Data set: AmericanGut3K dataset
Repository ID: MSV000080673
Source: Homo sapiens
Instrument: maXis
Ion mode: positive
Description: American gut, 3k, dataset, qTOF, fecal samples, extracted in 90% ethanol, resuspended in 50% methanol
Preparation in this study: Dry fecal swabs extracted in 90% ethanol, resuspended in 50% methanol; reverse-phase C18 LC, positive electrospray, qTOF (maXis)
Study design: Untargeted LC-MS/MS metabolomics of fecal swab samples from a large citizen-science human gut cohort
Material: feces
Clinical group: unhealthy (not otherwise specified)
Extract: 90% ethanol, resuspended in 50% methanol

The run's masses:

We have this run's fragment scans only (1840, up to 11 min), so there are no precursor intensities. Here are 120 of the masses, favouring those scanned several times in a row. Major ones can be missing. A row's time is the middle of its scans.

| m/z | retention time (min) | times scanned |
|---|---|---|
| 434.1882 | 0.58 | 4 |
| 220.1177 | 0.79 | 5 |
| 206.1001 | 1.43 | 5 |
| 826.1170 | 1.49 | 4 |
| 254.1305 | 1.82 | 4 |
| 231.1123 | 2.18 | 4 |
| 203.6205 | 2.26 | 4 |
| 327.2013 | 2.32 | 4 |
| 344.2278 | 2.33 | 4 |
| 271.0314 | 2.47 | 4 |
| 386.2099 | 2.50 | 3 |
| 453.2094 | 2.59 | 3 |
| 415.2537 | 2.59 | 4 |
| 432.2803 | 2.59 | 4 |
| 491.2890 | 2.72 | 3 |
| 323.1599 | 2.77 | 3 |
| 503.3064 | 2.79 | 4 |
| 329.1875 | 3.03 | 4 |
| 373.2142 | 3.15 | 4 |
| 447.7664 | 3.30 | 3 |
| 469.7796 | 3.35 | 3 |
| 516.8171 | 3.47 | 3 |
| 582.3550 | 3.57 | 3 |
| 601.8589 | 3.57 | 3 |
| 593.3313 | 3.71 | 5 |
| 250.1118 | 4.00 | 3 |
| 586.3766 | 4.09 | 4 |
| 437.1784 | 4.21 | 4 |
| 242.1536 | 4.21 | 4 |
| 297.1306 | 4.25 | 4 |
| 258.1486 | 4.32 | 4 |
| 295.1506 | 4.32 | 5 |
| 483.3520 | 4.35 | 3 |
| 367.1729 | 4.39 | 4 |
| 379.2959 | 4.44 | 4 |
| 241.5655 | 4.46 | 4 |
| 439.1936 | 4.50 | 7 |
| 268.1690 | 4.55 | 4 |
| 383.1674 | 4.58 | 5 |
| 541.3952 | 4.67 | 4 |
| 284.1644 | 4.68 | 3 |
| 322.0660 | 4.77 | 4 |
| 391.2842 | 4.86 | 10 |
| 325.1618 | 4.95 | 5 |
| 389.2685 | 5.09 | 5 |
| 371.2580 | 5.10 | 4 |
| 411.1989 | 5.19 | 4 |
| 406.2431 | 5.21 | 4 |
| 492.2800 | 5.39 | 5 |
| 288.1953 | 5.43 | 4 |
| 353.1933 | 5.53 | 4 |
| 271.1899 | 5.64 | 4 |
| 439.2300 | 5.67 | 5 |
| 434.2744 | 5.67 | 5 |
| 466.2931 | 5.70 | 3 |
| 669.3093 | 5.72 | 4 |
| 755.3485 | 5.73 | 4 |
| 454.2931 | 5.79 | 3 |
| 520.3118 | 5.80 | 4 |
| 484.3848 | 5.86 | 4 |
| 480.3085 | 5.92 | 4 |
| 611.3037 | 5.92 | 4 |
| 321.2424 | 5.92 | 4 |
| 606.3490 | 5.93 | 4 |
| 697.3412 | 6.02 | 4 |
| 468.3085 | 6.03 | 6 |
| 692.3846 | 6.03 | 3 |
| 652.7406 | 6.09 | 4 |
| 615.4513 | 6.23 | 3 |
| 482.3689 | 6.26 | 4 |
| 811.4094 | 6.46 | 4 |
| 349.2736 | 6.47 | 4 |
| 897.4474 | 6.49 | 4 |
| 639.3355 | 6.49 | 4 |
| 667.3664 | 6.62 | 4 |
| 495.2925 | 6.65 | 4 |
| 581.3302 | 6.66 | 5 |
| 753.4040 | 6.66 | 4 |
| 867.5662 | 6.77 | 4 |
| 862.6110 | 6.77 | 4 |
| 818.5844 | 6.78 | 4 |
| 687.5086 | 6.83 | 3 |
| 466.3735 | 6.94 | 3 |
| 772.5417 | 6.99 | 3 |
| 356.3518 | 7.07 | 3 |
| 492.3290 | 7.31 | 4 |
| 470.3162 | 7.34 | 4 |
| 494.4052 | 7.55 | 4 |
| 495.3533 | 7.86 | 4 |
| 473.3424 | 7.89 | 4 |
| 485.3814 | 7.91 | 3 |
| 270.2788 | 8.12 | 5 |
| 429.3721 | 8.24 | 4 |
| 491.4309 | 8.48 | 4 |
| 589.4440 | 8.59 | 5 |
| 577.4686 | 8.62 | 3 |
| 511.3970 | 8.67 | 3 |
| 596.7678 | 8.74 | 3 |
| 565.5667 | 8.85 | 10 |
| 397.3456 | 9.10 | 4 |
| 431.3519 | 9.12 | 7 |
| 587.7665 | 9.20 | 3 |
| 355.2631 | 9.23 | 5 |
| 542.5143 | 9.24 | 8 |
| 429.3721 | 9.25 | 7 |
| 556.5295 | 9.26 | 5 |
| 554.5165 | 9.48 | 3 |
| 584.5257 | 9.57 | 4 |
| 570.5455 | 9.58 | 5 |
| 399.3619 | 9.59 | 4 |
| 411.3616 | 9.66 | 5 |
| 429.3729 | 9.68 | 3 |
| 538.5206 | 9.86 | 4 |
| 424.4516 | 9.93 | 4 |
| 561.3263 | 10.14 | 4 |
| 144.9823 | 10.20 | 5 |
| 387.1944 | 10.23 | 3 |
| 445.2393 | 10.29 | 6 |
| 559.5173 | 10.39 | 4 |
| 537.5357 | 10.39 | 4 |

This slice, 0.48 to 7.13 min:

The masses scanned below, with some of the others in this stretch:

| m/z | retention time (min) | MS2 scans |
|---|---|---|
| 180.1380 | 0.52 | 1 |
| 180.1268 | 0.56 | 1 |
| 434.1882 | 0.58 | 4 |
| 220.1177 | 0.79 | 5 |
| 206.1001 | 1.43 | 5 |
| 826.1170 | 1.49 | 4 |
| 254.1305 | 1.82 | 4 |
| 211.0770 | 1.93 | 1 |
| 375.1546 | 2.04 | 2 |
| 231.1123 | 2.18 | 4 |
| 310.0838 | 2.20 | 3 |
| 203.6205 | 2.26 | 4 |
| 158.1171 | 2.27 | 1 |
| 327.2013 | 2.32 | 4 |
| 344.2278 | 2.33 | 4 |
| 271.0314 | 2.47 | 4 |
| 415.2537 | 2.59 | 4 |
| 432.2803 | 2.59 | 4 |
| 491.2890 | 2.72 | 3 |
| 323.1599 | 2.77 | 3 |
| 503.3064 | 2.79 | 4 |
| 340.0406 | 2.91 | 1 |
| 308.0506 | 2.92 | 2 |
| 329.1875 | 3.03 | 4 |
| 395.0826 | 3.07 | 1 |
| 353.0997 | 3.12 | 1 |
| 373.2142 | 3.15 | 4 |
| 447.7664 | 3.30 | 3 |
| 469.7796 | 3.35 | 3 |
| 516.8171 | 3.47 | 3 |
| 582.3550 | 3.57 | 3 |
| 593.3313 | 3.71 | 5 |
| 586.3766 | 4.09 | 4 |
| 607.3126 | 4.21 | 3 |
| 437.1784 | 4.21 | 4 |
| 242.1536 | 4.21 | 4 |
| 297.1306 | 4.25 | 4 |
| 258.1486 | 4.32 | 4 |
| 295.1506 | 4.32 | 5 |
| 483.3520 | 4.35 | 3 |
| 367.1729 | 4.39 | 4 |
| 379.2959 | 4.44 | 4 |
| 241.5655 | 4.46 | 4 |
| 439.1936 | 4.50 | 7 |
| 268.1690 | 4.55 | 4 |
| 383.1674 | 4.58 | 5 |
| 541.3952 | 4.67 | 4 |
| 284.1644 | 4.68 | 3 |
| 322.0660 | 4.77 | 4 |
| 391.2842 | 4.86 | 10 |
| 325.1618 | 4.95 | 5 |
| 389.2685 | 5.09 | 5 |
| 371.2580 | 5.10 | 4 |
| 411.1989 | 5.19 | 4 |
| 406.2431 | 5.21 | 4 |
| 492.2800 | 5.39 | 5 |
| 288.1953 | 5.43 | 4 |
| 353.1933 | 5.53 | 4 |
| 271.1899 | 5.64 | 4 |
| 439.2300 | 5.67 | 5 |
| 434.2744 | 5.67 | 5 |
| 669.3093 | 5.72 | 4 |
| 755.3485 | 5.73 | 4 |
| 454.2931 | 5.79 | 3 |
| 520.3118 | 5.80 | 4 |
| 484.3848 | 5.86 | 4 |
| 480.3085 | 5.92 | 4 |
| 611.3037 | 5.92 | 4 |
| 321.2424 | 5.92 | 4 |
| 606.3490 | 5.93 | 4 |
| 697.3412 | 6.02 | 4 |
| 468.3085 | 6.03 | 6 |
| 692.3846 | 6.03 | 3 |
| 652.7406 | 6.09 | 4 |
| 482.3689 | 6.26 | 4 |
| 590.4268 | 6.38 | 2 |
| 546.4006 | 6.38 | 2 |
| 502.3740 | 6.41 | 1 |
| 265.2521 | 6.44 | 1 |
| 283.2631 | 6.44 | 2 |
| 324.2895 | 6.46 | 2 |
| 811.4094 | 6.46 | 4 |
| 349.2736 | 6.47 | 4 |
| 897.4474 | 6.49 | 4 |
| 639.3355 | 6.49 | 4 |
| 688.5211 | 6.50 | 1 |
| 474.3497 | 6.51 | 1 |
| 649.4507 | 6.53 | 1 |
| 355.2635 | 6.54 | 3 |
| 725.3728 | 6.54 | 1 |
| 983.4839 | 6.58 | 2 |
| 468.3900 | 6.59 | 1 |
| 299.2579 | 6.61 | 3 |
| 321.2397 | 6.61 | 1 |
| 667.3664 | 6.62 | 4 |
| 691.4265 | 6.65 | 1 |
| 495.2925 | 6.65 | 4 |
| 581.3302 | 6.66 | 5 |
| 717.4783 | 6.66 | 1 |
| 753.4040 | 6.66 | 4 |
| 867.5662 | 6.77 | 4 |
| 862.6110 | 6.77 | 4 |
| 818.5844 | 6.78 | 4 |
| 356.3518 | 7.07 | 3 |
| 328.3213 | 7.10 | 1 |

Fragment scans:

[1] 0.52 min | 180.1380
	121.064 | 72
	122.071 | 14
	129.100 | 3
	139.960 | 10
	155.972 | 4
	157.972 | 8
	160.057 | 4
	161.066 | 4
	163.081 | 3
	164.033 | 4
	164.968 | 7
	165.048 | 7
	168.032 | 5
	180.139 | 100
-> Composition C11H18NO+; not identified further.
Assigned peaks:
  m/z 121.064 C8H9O+
  m/z 180.139 precursor

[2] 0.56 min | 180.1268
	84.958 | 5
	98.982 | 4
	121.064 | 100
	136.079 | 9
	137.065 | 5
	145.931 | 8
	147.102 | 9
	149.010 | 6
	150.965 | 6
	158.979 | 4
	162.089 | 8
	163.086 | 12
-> Fragments with one fitting formula: 121.064 C8H9O+. Formula: undetermined. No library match.

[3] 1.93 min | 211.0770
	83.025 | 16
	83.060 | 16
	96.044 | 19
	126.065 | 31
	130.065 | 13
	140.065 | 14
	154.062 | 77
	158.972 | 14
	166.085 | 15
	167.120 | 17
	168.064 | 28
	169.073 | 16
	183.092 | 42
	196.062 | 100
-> Formula: undetermined. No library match.

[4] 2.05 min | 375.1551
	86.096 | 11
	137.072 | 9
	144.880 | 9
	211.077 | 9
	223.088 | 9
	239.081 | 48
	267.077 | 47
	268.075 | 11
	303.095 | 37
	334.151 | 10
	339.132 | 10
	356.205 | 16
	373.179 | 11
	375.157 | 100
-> Losses from the precursor: 2 H2O to 339.132. Fragments with one fitting formula: 86.096 C5H12N+. Commonly read as 86.096 (leucine or isoleucine immonium), though other structures fit. Formula: undetermined. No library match.

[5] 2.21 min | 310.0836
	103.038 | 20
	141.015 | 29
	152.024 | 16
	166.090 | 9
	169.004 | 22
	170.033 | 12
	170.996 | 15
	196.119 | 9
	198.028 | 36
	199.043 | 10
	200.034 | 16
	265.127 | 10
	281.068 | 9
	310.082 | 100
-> Fragments with one fitting formula: 103.038 C4H7O3+. Formula: undetermined. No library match.

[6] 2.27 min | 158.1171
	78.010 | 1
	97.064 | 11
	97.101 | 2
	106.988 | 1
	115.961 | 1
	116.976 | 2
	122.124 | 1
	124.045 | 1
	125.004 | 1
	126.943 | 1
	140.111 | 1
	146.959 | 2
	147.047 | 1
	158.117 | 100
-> Composition C8H16NO2+; not identified further.
Assigned peaks:
  m/z 97.064 C6H9O+
  m/z 97.101 C7H13+
  m/z 158.117 precursor

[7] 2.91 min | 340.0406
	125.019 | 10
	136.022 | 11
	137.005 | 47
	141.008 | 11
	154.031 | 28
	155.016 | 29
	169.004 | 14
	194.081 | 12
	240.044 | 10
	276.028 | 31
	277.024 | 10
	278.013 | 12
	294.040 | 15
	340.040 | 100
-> Best ion formula, uncertain: C15H15ClNO4S+.

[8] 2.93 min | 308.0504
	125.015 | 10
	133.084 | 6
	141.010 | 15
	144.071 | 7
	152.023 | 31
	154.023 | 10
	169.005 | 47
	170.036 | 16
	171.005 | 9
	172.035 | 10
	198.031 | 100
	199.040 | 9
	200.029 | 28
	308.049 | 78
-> Clopidogrel carboxylic acid, O=C(O)C(c1ccccc1Cl)N1CCc2sccc2C1; C15H14ClNO2S, [M+H]+. No standard was run. Likely class: Carboxylic acids and derivatives.
Ranked candidates for C15H14ClNO2S [M+H]+:
  Clopidogrel carboxylic acid, O=C(O)C(c1ccccc1Cl)N1CCc2sccc2C1, p=94%
  other, p=6%
Assigned peaks:
  m/z 125.015 C7H6Cl+ chlorobenzyl
  m/z 141.010 C7H6ClO+
  m/z 169.005 C8H6ClO2+
  m/z 170.036 C8H9ClNO+
  m/z 198.031 C9H9ClNO2+
  m/z 200.029 C9H11ClNS+
  m/z 308.049 precursor

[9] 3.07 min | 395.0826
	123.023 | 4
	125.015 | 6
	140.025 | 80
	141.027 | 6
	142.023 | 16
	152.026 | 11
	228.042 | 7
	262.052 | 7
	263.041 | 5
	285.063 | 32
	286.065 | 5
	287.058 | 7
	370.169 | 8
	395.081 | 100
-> Ion C18H20ClN2O4S+, likely [M+H]+ of C18H19ClN2O4S; structure open.
Ranked candidates for C18H19ClN2O4S [M+H]+:
  O=C(O)C(CO)NC(=O)C(c1ccccc1Cl)N1CCc2sccc2C1 (in silico), p=20%
  other, p=80%
Assigned peaks:
  m/z 125.015 C7H6Cl+
  m/z 140.025 C7H7ClN+
  m/z 152.026 C8H7ClN+
  m/z 228.042 C10H11ClNO3+
  m/z 262.052 C13H12NO3S+
  m/z 263.041 C13H12ClN2S+
  m/z 285.063 C12H14ClN2O4+
  m/z 287.058 C15H12ClN2O2+
  m/z 395.081 precursor

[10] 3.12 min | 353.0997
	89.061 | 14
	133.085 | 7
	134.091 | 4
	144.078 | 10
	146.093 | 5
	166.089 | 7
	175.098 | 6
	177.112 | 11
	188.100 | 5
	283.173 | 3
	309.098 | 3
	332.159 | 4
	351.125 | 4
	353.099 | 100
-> Best ion formula, uncertain: C18H18NaO6+. Another ion of the same compound would help confirm this.

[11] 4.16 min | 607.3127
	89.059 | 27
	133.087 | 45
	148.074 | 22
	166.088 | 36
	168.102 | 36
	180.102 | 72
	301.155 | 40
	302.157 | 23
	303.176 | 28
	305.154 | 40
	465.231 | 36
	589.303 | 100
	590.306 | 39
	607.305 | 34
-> Best ion formula, uncertain: C33H43N4O7+. Likely class: Tetrapyrroles and derivatives.
Ranked candidates for C33H42N4O7 [M+H]+:
  CCC1=C(C)C(Cc2[nH]c(CC34NC(C=C5NC(=O)C(C)C5CC)=C(C)C3(CCC(=O)O)O4)c(CCC(=O)O)c2C)=NC1=O, p=21%
  CCc1c(O)[nH]c(C=c2[nH]c(Cc3[nH]c(C=C4NC(=O)C(C)C4CC)c(C)c3CCC(=O)O)c(CCC(=O)O)c2=CO)c1C, p=9%
  other, p=70%
Assigned peaks:
  m/z 148.074 C9H10NO+
  m/z 168.102 C9H14NO2+
  m/z 180.102 C10H14NO2+
  m/z 301.155 C20H19N3+•
  m/z 302.157 C12H22N4O5+•
  m/z 305.154 C21H21O2+
  m/z 465.231 C22H33N4O7+
  m/z 607.305 precursor

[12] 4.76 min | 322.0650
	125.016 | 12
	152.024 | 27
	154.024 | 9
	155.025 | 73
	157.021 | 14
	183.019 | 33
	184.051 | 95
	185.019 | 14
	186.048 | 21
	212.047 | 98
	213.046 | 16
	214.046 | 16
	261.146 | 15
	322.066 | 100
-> Putatively Clopidogrel (C16H16ClNO2S, [M+H]+): COC(=O)C(c1ccccc1Cl)N1CCc2sccc2C1.
Assigned peaks:
  m/z 155.025 C8H8ClO+
  m/z 183.019 C9H8ClO2+
  m/z 184.051 C9H11ClNO+
  m/z 212.047 C10H11ClNO2+
  m/z 213.046 C14H10Cl+
  m/z 322.066 precursor

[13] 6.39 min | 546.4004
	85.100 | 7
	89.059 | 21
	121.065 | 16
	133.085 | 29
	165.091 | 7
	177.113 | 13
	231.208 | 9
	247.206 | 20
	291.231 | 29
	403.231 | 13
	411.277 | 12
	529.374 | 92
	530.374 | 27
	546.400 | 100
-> Ion C29H56NO8+, likely [M+NH4]+ of C29H52O8; structure open.
Ranked candidates for C29H52O8 [M+NH4]+:
  CCCCCCC(C)(C)c1ccc(OCCOCCOCCOCCOCCOCCOCCO)cc1, p=21%
  CCCCCCCCCc1ccc(OCCOCCOCCOCCOCCOCCOCCO)cc1, p=12%
  other, p=67%
Assigned peaks:
  m/z 85.100 C6H13+
  m/z 121.065 C8H9O+
  m/z 165.091 C10H13O2+
  m/z 247.206 C17H27O+
  m/z 291.231 C19H31O2+
  m/z 403.231 C20H35O8+
  m/z 529.374 C29H53O8+
  m/z 546.400 precursor

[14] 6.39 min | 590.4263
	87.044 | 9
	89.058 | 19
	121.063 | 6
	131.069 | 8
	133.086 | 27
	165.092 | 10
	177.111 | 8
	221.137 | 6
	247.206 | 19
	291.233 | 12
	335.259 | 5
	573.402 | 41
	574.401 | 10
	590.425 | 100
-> Composition C31H60NO9+; not identified further. A better scan would help confirm this.

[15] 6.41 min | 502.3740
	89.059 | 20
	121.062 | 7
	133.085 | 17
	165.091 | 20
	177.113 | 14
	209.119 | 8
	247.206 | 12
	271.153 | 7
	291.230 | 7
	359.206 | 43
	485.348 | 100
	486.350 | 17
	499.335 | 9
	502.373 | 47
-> Ion C27H52NO7+, likely [M+NH4]+ of C27H48O7; structure open. Likely class: Benzene and substituted derivatives.
Ranked candidates for C27H48O7 [M+NH4]+:
  CCCCCCC(C)(C)c1ccc(OCCOCCOCCOCCOCCOCCO)cc1, p=13%
  CCCCCCCCCc1ccc(OCCOCCOCCOCCOCCOCCO)cc1, p=12%
  other, p=75%
Assigned peaks:
  m/z 165.091 C10H13O2+
  m/z 247.206 C17H27O+
  m/z 271.153 C14H23O5+
  m/z 359.206 C18H31O7+
  m/z 485.348 C27H49O7+
  m/z 502.373 precursor

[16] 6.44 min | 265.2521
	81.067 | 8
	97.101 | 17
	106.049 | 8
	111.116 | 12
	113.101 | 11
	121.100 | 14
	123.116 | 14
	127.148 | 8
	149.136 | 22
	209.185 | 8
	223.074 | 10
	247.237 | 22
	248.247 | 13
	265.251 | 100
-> Composition C18H33O+; not identified further.

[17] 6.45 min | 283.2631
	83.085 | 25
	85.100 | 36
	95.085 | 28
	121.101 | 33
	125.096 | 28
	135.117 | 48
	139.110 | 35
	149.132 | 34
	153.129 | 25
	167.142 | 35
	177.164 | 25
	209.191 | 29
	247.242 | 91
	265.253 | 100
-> Composition C18H35O2+; not identified further.
Assigned peaks:
  m/z 83.085 C6H11+
  m/z 85.100 C6H13+
  m/z 95.085 C7H11+
  m/z 121.101 C9H13+
  m/z 125.096 C8H13O+
  m/z 135.117 C10H15+
  m/z 149.132 C11H17+
  m/z 167.142 C11H19O+
  m/z 247.242 C18H31+

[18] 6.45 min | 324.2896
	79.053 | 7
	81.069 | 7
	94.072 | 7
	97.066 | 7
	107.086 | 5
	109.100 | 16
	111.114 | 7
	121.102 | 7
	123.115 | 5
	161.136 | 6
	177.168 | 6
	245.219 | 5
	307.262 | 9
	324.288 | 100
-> Composition C20H38NO2+; not identified further.

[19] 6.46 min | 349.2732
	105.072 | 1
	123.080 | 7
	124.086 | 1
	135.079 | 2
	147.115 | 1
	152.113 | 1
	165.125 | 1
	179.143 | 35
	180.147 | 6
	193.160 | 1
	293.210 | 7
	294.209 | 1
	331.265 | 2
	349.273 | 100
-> Ion C22H37O3+, likely [M+H]+ of C22H36O3; structure open. A better scan would help confirm this.
Assigned peaks:
  m/z 123.080 C8H11O+
  m/z 135.079 C9H11O+
  m/z 179.143 C12H19O+
  m/z 293.210 C18H29O3+
  m/z 349.273 precursor

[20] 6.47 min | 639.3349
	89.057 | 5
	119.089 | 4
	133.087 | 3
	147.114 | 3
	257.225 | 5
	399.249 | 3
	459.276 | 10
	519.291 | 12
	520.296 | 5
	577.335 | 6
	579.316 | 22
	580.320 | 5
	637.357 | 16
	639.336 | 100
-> Best ion formula, uncertain: C31H52NaO12+. A better scan would help confirm this.

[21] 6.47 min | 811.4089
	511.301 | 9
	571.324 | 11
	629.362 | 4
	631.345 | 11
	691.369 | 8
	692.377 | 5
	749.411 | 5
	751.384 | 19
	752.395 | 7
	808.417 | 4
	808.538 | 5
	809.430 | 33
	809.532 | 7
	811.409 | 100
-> Best ion formula, uncertain: C41H63O16+. A better scan would help confirm this.

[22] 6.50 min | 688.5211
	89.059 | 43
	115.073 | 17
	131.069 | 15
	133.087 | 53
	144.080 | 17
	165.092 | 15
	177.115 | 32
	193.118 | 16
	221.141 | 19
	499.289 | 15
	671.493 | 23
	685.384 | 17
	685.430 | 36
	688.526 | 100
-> Losses from the precursor: NH3 to 671.493. Fragments with one fitting formula: 144.080 C10H10N+. Formula: undetermined. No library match.

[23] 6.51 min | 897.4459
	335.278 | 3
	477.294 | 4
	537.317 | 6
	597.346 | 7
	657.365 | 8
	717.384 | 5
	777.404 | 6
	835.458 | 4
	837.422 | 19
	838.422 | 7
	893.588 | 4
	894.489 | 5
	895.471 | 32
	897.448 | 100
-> Best ion formula, uncertain: C43H70NaO18+. A better scan would help confirm this.

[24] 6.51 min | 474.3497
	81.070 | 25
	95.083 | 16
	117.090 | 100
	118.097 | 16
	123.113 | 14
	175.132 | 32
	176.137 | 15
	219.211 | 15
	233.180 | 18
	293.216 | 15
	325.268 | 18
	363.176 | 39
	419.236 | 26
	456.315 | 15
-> Fragments with one fitting formula: 118.097 C4H12N3O+, 81.070 C6H9+. Formula: undetermined. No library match.

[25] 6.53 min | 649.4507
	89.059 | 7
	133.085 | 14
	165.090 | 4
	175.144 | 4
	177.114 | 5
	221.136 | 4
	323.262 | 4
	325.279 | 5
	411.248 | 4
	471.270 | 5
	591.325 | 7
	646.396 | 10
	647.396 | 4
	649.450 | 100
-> Best ion formula, uncertain: C32H66NaO11+. A better scan would help confirm this.

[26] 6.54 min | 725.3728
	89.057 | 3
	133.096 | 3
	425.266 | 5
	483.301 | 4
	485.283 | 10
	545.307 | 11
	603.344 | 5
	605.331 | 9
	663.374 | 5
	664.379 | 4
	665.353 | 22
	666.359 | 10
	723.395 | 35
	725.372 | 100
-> Best ion formula, uncertain: C35H58NaO14+. A better scan would help confirm this.
Assigned peaks:
  m/z 425.266 C25H38NaO4+
  m/z 545.307 C29H46NaO8+
  m/z 605.331 C33H49O10+
  m/z 664.379 C34H57NaO11+•
  m/z 665.353 C35H53O12+
  m/z 725.372 precursor

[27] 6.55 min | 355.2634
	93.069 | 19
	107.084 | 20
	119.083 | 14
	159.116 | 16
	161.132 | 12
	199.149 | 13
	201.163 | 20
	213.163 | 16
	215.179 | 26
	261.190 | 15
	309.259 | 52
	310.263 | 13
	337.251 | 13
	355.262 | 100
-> Composition C24H35O2+; not identified further.

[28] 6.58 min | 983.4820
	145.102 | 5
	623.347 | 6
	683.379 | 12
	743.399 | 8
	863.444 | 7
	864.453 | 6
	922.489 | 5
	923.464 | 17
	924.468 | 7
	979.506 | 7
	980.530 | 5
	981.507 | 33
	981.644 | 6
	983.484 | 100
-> Best ion formula, uncertain: C47H76NaO20+. A better scan would help confirm this.
Assigned peaks:
  m/z 623.347 C26H55O16+
  m/z 683.379 C30H60NaO15+
  m/z 743.399 C32H64NaO17+
  m/z 863.444 C45H67O16+
  m/z 922.489 C46H75NaO17+•
  m/z 923.464 C47H71O18+
  m/z 983.484 precursor

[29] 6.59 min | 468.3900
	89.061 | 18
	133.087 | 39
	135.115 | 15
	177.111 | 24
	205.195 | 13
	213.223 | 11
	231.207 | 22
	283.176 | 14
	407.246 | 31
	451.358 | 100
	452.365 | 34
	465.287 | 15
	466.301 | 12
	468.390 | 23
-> Best ion formula, uncertain: C24H54NO7+.

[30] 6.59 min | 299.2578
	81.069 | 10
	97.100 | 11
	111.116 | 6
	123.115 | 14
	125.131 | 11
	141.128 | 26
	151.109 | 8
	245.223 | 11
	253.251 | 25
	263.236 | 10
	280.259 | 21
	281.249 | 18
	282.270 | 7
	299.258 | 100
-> Composition C18H35O3+; not identified further.

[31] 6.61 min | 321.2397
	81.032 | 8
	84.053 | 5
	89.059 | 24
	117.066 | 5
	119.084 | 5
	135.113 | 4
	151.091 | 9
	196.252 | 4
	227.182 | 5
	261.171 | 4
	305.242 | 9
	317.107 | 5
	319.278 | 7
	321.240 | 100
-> Best ion formula, uncertain: C18H34NaO3+. A better scan would help confirm this.

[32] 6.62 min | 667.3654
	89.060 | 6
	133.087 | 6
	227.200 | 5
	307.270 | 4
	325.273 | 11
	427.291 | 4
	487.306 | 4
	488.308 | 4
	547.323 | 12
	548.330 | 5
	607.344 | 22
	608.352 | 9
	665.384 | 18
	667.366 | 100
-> Losses from the precursor: C2H4O2 to 607.344. Formula: undetermined. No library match.

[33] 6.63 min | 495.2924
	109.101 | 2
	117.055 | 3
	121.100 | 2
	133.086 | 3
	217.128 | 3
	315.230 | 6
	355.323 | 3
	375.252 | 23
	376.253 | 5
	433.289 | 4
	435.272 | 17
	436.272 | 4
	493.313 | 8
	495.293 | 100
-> Best ion formula, uncertain: C25H44NaO8+.
Assigned peaks:
  m/z 109.101 C8H13+
  m/z 117.055 C5H9O3+
  m/z 121.100 C9H13+
  m/z 133.086 C6H13O3+
  m/z 375.252 C23H35O4+
  m/z 495.293 precursor

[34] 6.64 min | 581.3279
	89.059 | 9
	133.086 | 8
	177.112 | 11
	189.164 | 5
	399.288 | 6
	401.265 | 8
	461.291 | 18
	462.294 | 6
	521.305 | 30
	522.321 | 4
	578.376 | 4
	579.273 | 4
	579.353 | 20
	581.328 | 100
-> Best ion formula, uncertain: C29H50NaO10+.
Assigned peaks:
  m/z 89.059 C4H9O2+
  m/z 133.086 C6H13O3+
  m/z 177.112 C8H17O4+
  m/z 399.288 C26H39O3+
  m/z 401.265 C23H38NaO4+
  m/z 521.305 C27H46NaO8+
  m/z 581.328 precursor

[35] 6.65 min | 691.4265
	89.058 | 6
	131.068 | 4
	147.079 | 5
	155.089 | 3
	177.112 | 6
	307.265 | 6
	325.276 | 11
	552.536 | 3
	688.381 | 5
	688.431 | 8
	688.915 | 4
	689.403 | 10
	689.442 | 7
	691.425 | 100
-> Best ion formula, uncertain: C33H64NaO13+. Another ion of the same compound would help confirm this.

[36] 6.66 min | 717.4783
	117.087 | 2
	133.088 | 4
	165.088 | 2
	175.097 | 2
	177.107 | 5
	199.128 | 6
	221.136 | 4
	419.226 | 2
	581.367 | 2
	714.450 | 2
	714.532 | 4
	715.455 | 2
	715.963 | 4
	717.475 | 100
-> Best ion formula, uncertain: C38H69O12+. A better scan would help confirm this.

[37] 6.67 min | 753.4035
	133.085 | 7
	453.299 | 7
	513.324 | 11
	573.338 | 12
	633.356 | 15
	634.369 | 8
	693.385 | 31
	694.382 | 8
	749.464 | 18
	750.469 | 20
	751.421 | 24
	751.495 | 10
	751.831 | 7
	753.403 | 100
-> Losses from the precursor: C6H12O6 to 573.338. Formula: undetermined. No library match.

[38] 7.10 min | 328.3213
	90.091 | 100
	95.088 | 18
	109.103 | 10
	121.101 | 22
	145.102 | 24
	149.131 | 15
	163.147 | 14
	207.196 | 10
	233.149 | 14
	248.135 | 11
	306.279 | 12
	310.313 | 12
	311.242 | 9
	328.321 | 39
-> Composition C20H42NO2+; not identified further.
Assigned peaks:
  m/z 90.091 C4H12NO+
  m/z 121.101 C9H13+
  m/z 149.131 C11H17+
  m/z 328.321 precursor

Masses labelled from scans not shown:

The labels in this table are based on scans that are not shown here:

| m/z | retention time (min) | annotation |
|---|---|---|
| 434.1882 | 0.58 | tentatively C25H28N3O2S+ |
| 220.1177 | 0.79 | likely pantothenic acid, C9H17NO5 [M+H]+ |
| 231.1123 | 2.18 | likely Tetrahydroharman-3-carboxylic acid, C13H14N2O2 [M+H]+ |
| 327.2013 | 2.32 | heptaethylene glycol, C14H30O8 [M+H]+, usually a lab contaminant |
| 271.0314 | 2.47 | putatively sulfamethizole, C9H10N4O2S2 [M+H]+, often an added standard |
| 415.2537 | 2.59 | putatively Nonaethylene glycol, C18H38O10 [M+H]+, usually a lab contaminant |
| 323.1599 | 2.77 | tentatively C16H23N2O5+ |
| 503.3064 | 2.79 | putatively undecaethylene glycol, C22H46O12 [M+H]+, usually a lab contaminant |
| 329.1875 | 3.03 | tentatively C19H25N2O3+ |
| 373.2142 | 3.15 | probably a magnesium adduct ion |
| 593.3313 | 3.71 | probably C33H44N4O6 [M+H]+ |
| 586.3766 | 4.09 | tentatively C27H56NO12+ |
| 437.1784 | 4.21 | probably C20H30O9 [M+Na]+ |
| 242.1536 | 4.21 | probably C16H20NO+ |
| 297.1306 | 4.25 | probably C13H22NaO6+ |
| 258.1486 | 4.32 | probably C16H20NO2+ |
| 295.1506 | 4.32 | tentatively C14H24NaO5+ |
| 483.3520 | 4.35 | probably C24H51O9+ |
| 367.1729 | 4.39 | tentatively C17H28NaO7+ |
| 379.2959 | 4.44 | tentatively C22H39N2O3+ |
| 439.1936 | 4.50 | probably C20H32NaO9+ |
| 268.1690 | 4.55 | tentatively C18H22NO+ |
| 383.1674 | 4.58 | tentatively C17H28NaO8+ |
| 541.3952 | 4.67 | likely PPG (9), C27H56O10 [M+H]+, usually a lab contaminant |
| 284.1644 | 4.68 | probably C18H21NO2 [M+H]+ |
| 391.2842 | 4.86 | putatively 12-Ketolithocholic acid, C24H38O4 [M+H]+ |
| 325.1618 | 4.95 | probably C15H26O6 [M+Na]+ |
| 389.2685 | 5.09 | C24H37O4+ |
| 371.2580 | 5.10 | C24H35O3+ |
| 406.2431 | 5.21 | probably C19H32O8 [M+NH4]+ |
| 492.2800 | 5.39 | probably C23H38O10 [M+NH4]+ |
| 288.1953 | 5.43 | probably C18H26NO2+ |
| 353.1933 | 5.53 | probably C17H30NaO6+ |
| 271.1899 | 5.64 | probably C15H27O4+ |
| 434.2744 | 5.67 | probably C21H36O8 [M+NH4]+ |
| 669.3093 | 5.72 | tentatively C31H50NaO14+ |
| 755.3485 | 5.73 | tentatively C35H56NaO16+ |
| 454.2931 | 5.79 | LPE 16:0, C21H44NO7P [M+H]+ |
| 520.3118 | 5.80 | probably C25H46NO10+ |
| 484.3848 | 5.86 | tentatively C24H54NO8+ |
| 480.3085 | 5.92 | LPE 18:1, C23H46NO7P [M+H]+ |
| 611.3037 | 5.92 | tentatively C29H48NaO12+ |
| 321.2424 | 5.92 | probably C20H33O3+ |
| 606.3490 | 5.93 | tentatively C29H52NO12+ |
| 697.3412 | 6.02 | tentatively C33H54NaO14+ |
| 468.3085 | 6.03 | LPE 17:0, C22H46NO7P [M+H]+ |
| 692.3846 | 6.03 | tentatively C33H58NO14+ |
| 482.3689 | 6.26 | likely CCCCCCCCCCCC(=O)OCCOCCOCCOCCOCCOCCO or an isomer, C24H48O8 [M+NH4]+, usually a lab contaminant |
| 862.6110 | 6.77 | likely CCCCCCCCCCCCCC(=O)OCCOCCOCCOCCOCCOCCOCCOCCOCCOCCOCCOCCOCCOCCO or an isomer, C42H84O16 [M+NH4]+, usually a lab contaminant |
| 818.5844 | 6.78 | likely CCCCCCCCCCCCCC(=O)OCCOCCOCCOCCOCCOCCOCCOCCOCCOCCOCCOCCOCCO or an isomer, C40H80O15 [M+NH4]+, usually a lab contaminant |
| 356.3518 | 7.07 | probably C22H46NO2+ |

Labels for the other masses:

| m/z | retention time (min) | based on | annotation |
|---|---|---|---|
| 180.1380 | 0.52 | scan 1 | C11H18NO+ |
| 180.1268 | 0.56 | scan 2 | unknown |
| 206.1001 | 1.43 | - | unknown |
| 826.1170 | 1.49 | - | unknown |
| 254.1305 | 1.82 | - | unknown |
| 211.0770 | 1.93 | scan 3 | unknown |
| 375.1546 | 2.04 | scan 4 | unknown |
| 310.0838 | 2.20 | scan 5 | unknown |
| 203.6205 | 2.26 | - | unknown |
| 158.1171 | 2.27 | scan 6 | C8H16NO2+ |
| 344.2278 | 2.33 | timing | probably [M+NH4]+ of the molecule that gives 327.2013 (heptaethylene glycol), usually a lab contaminant |
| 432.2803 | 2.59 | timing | probably [M+NH4]+ of the molecule that gives 415.2537 (putatively Nonaethylene glycol), usually a lab contaminant |
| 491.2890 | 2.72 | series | probably a PEG-type polymer or detergent, one of a series with steps of C2H4O |
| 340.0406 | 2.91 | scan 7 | tentatively C15H15ClNO4S+ |
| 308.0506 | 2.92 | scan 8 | Clopidogrel carboxylic acid, C15H14ClNO2S [M+H]+ |
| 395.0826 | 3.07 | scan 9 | probably C18H19ClN2O4S [M+H]+ |
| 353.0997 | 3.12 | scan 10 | tentatively C18H18NaO6+ |
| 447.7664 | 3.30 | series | probably a PEG-type polymer or detergent, one of a series with steps of C2H4O |
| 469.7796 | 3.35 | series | probably a PEG-type polymer or detergent, one of a series with steps of C2H4O |
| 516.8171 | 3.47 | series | probably a PEG-type polymer or detergent, one of a series with steps of C2H4O |
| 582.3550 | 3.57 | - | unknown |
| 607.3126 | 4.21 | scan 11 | tentatively C33H43N4O7+ |
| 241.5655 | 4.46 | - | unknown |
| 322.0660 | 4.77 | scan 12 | putatively Clopidogrel, C16H16ClNO2S [M+H]+ |
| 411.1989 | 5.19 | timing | probably [M+Na]+ of the molecule that gives 406.2431 (C19H32O8) |
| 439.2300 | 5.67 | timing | probably [M+Na]+ of the molecule that gives 434.2744 (C21H36O8) |
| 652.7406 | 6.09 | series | probably a PEG-type polymer or detergent, one of a series with steps of C2H4O |
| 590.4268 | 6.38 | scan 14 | probably C31H60NO9+, in a PEG-type series, so probably a contaminant |
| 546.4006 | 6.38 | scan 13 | probably C29H52O8 [M+NH4]+, in a PEG-type series, so probably a contaminant |
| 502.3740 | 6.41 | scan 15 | probably C27H48O7 [M+NH4]+, in a PEG-type series, so probably a contaminant |
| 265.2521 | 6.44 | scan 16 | probably C18H33O+ |
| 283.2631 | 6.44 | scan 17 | C18H35O2+ |
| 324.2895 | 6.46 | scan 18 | probably C20H38NO2+ |
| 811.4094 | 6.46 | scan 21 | tentatively C41H63O16+ |
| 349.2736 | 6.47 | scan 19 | probably C22H36O3 [M+H]+ |
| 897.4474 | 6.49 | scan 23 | tentatively C43H70NaO18+ |
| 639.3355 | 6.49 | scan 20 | tentatively C31H52NaO12+ |
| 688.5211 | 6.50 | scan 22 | unknown |
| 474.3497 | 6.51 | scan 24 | unknown |
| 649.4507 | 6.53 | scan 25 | tentatively C32H66NaO11+ |
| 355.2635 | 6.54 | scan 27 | probably C24H35O2+ |
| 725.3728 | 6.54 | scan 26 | tentatively C35H58NaO14+ |
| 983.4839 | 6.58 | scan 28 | tentatively C47H76NaO20+ |
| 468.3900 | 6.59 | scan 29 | tentatively C24H54NO7+ |
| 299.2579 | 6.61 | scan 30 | probably C18H35O3+ |
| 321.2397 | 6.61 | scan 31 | tentatively C18H34NaO3+ |
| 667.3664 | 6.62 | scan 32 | unknown |
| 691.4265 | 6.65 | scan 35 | tentatively C33H64NaO13+ |
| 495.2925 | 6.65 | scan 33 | tentatively C25H44NaO8+ |
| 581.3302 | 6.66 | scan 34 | tentatively C29H50NaO10+ |
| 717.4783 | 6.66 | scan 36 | tentatively C38H69O12+ |
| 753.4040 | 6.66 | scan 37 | unknown |
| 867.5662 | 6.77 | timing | probably [M+Na]+ of the molecule that gives 862.6110 (C42H84O16), usually a lab contaminant |
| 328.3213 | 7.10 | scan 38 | C20H42NO2+ |

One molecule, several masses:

- At 2.32 min, 2 masses probably come from one molecule, heptaethylene glycol (C14H30O8), usually a lab contaminant: 327.2013 [M+H]+ and 344.2278 [M+NH4]+.
- At 2.59 min, 2 masses probably come from one molecule, putatively Nonaethylene glycol (C18H38O10), usually a lab contaminant: 415.2537 [M+H]+ and 432.2803 [M+NH4]+.
- At 5.21 min, 2 masses probably come from one molecule, C19H32O8: 406.2431 [M+NH4]+ and 411.1989 [M+Na]+.
- At 5.67 min, 2 masses probably come from one molecule, C21H36O8: 434.2744 [M+NH4]+ and 439.2300 [M+Na]+.
- At 6.77 min, 2 masses probably come from one molecule, likely CCCCCCCCCCCCCC(=O)OCCOCCOCCOCCOCCOCCOCCOCCOCCOCCOCCOCCOCCOCCO or an isomer (C42H84O16), usually a lab contaminant: 862.6110 [M+NH4]+ and 867.5662 [M+Na]+.